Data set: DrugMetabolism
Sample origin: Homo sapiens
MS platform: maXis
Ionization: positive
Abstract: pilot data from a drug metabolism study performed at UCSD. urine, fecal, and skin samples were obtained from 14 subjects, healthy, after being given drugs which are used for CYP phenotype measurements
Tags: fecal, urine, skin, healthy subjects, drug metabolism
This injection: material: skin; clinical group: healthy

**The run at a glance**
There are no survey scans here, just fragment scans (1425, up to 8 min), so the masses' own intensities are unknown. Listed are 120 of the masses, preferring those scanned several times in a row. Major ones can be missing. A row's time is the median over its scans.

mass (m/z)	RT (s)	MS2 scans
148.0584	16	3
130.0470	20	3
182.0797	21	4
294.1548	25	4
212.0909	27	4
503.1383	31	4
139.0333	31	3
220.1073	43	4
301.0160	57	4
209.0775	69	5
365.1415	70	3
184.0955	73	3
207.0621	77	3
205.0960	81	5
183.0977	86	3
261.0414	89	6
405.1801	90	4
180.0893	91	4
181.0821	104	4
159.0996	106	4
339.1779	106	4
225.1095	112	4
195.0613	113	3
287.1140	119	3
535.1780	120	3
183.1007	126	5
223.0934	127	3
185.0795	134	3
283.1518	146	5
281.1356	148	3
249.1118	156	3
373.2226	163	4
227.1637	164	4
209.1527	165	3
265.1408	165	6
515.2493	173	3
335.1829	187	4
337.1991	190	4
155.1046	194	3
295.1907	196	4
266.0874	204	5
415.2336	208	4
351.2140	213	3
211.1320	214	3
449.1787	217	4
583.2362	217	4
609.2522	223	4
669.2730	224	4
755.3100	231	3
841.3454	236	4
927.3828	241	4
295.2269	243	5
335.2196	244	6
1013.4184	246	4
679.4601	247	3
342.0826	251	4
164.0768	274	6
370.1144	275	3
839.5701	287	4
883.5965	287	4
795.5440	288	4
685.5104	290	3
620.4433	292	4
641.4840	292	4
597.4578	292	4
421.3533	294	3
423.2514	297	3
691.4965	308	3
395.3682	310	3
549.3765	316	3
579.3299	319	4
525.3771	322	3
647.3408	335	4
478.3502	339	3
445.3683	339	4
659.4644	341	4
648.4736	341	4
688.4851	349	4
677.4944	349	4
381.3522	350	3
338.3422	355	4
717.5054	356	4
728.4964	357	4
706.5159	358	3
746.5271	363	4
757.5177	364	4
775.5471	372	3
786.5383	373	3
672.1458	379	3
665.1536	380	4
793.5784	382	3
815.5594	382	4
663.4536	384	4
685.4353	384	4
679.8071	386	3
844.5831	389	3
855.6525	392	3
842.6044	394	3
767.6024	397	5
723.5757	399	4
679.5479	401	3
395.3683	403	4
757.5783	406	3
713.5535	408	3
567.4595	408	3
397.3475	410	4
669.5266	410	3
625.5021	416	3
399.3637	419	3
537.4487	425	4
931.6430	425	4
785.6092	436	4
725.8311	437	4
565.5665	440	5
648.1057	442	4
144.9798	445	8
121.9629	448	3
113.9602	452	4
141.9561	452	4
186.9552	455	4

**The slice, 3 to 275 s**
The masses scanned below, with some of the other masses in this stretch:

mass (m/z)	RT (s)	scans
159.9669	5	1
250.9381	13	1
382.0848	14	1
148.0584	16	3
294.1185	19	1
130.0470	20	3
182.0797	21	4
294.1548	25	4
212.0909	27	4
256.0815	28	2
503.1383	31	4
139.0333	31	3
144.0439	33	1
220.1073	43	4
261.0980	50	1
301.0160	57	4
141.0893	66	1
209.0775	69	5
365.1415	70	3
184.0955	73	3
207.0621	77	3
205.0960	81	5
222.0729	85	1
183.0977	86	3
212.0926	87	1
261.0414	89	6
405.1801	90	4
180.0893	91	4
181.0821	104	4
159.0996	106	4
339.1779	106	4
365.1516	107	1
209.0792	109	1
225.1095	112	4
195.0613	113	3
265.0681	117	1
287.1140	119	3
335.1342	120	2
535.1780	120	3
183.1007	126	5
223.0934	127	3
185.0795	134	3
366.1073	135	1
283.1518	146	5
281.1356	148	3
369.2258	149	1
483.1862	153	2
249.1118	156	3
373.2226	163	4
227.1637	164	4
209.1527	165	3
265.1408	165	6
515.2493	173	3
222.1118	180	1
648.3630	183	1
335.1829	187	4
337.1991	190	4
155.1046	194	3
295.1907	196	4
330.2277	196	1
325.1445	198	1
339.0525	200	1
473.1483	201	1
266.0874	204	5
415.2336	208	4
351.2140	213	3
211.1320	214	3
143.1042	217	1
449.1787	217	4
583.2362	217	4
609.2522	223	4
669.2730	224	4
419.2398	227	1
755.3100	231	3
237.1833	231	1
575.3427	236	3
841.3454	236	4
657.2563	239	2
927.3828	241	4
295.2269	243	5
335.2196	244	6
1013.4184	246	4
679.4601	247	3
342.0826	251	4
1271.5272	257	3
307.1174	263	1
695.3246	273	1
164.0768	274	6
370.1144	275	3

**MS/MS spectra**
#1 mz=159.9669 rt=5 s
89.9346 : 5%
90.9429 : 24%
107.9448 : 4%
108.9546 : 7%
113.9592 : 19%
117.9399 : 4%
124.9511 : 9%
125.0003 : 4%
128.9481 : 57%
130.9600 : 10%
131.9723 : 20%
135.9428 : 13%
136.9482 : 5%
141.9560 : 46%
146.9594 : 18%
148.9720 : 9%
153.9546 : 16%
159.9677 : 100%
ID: Likely inorganic or metal-containing ion. This scan alone may not settle the call. Confidence 0.70.

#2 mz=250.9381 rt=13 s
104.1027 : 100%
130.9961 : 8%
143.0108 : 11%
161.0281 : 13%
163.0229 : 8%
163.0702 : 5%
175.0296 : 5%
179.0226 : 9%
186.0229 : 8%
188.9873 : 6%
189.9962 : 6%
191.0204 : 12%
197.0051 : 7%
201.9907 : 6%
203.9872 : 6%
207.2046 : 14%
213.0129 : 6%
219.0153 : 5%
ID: Likely inorganic or metal-containing ion. This scan alone may not settle the call. Confidence 0.73.

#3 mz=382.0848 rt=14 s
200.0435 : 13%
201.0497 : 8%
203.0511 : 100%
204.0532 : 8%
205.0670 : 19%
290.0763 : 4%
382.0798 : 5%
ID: Candidate ion formulas, none certain: C13H17N3NaO9+, score 0.18.

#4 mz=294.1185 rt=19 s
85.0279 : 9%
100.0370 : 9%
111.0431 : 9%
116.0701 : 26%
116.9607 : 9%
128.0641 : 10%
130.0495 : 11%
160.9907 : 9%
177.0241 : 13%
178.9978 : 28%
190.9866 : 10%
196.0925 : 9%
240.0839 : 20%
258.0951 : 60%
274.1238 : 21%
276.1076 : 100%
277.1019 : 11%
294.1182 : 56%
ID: Precursor loses H2O to 276.1076, 2 H2O to 258.0951, 3 H2O to 240.0839. By mass alone: 116.0701 C5H10NO2+.

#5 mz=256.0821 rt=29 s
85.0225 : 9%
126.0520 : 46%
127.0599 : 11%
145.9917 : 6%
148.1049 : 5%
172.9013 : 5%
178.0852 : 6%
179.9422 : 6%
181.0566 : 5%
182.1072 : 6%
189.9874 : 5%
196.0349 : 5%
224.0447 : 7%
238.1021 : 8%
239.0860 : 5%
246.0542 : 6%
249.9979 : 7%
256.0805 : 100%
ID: Tentative composition C11H14NO6+.

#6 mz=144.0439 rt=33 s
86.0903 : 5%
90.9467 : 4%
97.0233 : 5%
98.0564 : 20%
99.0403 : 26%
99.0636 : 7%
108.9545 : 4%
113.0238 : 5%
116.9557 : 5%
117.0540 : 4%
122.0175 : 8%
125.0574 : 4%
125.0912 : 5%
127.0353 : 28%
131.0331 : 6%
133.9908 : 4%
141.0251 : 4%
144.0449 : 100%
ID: By mass alone: 113.0238 C5H5O3+.

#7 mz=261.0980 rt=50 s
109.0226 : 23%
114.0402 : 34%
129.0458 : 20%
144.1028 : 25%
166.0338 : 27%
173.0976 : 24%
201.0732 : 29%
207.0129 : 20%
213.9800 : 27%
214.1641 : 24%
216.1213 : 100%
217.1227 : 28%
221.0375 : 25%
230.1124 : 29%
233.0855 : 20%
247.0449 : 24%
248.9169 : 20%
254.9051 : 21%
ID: By mass alone: 144.1028 C7H14NO2+.

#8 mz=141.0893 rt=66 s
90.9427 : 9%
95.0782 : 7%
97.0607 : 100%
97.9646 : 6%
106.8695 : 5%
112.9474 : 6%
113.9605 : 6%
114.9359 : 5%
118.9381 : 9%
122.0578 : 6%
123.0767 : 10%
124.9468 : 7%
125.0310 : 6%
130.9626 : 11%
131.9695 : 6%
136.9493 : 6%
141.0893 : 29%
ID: The ion is C8H13O2+. This scan alone may not settle the call. Much of the strong signal is not assigned to this ion.

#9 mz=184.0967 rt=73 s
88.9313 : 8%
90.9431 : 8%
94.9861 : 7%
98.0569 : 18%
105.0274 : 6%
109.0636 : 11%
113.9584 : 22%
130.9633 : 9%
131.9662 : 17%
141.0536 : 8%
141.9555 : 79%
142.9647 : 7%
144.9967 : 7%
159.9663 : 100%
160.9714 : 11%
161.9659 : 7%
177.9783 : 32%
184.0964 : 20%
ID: Tentative composition C9H14NO3+. The call may need more than this one scan. Much of the strong signal is not assigned to this ion.

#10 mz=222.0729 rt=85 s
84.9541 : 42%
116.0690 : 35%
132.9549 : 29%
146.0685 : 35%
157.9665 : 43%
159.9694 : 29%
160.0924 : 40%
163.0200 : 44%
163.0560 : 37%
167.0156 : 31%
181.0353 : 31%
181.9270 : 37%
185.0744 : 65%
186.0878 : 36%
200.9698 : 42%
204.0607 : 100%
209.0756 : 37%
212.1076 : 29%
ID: Precursor loses H2O to 204.0607. By mass alone: 116.0690 C5H10NO2+.

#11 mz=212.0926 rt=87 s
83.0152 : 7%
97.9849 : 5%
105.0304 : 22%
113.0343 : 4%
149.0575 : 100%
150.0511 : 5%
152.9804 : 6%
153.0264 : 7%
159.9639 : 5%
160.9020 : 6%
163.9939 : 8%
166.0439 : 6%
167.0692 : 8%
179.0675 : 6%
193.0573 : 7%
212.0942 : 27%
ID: Tentative composition C10H14NO4+. This scan alone may not settle the call. Confidence 0.77.
Peaks:
  m/z 149.0575 C9H9O2+
  m/z 167.0692 C9H11O3+

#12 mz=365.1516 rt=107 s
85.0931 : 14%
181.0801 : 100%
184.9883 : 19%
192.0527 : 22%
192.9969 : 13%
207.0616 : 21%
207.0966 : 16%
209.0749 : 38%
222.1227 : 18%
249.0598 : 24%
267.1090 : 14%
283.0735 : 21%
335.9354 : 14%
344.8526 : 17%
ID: Candidate ion formulas, none certain: C12H26N2NaO9+, score 0.17.

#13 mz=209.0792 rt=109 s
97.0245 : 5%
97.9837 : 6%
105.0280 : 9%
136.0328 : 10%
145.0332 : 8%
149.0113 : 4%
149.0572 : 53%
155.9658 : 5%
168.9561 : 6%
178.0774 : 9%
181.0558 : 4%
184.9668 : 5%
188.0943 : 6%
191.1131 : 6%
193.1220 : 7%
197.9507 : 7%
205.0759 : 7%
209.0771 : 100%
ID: Tentative composition C9H14NaO4+. This scan alone may not settle the call.

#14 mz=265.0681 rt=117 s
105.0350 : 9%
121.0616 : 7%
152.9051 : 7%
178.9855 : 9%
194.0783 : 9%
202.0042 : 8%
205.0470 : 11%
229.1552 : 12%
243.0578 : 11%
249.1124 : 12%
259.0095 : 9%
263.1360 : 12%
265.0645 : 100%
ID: The ion is C11H14NaO6+. This ion alone may not settle the call.

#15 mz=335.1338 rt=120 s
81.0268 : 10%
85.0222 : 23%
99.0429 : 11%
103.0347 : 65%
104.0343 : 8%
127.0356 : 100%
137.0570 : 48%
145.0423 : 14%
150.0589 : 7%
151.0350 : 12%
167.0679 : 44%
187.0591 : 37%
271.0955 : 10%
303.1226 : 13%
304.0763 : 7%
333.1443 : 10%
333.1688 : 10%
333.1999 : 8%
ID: The ion is C14H23O9+. This scan alone may not settle the call. Much of the strong signal is not assigned to this ion.

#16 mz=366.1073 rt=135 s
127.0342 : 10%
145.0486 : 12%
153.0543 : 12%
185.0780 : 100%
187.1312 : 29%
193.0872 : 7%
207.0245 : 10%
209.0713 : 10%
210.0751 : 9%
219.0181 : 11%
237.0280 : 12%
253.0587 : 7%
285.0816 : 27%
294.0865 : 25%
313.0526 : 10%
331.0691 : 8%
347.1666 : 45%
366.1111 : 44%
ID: Tentative composition C16H20N3O5S+. This ion alone may not settle the call. Confidence 0.52.
Peaks:
  m/z 145.0486 C6H9O4+
  m/z 153.0543 C8H9O3+
  m/z 210.0751 C10H12NO4+
  m/z 253.0587 C14H9N2O3+
  m/z 366.1111 C16H20N3O5S+ precursor

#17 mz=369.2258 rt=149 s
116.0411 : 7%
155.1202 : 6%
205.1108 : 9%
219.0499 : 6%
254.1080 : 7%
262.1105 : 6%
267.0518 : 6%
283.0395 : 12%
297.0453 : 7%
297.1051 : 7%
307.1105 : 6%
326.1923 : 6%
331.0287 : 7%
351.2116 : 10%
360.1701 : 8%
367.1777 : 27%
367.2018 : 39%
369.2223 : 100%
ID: Precursor loses H2O to 351.2116.

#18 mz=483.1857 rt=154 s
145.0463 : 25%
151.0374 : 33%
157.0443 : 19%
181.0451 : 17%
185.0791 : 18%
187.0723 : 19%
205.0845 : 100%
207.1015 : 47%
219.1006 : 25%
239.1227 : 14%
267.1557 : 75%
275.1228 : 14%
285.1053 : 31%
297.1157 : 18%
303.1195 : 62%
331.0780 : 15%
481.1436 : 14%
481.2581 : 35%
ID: Precursor loses C6H12O6 to 303.1195.

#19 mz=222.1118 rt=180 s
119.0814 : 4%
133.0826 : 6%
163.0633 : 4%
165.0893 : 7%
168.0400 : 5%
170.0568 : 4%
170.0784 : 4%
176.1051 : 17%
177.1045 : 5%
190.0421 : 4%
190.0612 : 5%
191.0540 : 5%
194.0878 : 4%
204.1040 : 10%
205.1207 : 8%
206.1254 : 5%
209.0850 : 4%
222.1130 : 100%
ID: The ion is C12H16NO3+.

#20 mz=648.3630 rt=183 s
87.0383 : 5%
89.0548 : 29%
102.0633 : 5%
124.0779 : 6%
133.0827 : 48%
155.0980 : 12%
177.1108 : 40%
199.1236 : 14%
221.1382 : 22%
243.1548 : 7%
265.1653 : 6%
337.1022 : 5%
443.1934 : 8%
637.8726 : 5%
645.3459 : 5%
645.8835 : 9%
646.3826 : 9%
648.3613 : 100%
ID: No annotation.

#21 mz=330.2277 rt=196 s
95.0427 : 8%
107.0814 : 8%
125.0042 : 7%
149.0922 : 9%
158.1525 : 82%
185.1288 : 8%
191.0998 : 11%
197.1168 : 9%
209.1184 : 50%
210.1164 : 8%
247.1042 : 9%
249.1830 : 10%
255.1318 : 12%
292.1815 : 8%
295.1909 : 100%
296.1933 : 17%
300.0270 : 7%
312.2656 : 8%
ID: Tentative composition C17H32NO5+. Confidence 0.83.
Peaks:
  m/z 158.1525 C9H20NO+
  m/z 197.1168 C11H17O3+
  m/z 249.1830 C16H25O2+
  m/z 295.1909 C17H27O4+
Possible structures for C17H28O5 [M+NH4]+ (probability):
  0.14 CCCCCC1(CCC2C(O)CC3OC(=O)CC32)OCCO1
  0.86 something else

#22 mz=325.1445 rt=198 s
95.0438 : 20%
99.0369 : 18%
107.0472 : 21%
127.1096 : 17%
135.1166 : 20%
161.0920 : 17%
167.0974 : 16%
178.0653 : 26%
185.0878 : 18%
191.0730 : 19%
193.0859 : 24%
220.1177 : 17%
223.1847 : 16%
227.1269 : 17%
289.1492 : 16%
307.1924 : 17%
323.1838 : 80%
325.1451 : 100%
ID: By mass alone: 135.1166 C10H15+.

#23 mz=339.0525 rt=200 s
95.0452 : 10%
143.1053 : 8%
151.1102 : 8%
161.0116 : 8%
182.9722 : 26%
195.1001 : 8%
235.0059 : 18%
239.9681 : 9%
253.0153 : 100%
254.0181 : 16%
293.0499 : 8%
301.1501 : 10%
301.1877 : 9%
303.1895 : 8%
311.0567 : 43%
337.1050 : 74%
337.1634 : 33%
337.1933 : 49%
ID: Precursor loses CO to 311.0567.

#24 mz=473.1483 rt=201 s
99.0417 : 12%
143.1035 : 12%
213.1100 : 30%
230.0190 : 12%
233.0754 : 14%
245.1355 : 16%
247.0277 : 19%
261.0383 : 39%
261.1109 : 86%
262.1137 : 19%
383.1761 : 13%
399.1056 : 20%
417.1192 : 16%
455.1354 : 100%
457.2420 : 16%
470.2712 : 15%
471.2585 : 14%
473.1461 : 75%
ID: Precursor loses H2O to 455.1354. Candidate ion formulas, none certain: C20H24F3N4O4S+, score 0.10.

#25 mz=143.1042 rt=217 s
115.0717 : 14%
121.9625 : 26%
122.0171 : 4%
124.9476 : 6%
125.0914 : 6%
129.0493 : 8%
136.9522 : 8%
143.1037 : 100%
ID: Tentative composition C6H16NaO2+. This scan alone may not settle the call.

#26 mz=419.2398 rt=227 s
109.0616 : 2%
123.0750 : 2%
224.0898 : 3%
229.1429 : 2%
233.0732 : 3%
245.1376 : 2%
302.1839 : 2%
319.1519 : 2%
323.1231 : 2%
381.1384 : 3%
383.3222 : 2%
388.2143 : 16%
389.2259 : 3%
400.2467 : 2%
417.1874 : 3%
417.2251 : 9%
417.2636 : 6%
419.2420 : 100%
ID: Precursor loses CH2O to 389.2259.

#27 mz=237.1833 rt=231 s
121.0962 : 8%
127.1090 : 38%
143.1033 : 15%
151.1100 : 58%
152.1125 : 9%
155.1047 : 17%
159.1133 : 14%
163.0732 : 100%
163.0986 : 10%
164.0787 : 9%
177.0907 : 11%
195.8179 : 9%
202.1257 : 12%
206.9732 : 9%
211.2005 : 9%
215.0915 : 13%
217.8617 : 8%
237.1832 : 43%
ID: The ion is C15H25O2+. This scan alone may not settle the call. Much of the strong signal is not assigned to this ion.

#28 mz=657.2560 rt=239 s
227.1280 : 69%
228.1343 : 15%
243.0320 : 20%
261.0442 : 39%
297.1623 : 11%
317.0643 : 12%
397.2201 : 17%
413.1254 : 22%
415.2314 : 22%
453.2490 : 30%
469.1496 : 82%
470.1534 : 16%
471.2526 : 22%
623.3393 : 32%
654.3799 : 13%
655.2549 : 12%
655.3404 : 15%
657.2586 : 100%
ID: Candidate ion formulas, none certain: C34H41O13+, score 0.15.

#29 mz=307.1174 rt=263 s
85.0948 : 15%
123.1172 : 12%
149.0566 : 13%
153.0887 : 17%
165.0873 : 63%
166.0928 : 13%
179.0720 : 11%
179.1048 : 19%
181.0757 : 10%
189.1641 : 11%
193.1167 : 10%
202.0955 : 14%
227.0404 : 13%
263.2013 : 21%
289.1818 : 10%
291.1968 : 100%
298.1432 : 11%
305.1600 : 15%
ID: Tentative composition C16H19O6+. The call may need more than this one scan. Much of the strong signal is not assigned to this ion.

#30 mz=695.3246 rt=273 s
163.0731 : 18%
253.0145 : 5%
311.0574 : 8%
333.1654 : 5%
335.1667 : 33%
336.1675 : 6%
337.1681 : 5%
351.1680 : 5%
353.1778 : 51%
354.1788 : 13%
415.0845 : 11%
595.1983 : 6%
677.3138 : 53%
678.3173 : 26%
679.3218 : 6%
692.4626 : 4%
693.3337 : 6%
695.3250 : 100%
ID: Formula C37H44F2N4O7 ([M+H]+), rings plus double bonds: 17. No structure assigned.
Peaks:
  m/z 415.0845 C19H13F2N4O5+
  m/z 595.1983 C30H29F2N4O7+
  m/z 677.3138 C37H43F2N4O6+
  m/z 695.3250 C37H45F2N4O7+ precursor

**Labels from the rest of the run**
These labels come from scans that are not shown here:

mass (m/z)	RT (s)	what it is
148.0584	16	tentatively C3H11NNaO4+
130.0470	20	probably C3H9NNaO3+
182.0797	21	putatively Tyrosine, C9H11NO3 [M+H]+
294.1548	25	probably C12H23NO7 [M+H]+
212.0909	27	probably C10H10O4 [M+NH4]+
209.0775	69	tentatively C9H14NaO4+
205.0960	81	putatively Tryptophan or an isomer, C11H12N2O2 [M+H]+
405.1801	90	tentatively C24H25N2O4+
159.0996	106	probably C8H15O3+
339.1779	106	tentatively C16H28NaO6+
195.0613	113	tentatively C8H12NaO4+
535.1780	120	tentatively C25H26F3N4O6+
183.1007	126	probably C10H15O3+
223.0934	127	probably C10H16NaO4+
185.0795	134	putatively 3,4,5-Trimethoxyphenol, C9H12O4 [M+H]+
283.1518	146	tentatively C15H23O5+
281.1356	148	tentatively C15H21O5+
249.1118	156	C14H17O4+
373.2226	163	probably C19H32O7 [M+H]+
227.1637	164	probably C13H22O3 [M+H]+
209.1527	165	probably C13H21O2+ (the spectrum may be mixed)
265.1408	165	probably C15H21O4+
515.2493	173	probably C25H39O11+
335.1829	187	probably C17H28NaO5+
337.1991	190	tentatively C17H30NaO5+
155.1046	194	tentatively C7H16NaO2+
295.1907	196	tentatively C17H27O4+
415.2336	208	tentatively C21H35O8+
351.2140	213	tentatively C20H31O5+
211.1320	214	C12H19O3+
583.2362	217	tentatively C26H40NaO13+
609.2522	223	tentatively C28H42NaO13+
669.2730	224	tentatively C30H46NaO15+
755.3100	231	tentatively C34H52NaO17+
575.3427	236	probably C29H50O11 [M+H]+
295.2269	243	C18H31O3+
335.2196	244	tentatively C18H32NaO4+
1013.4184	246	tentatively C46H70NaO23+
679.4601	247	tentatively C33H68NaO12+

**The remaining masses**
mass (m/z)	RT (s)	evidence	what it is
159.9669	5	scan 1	probably an inorganic or metal-containing ion
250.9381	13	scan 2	probably an inorganic or metal-containing ion
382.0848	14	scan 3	not assigned
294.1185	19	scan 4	not assigned
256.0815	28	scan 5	tentatively C11H14NO6+
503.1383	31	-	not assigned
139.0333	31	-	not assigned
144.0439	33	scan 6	not assigned
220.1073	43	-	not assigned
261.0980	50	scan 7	not assigned
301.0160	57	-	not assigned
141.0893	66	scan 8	probably C8H13O2+ (the spectrum may be mixed)
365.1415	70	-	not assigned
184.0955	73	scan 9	tentatively C9H14NO3+ (the spectrum may be mixed)
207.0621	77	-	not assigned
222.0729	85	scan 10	not assigned
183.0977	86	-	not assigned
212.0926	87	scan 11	tentatively C10H14NO4+
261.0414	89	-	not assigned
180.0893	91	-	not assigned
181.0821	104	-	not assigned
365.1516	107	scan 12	not assigned
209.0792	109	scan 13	tentatively C9H14NaO4+
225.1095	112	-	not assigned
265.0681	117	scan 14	probably C11H14NaO6+
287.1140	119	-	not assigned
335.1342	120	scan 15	probably C14H23O9+ (the spectrum may be mixed)
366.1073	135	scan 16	tentatively C16H20N3O5S+
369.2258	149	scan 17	not assigned
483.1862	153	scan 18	not assigned
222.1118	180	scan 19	probably C12H16NO3+
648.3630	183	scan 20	not assigned
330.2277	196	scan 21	tentatively C17H32NO5+
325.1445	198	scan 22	not assigned
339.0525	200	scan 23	not assigned
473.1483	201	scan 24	not assigned
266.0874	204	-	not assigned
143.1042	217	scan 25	tentatively C6H16NaO2+
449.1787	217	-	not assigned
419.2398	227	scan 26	not assigned
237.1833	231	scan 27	probably C15H25O2+ (the spectrum may be mixed)
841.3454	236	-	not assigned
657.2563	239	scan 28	not assigned
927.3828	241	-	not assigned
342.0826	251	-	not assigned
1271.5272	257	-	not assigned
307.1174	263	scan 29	tentatively C16H19O6+ (the spectrum may be mixed)
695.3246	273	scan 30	probably C37H44F2N4O7 [M+H]+
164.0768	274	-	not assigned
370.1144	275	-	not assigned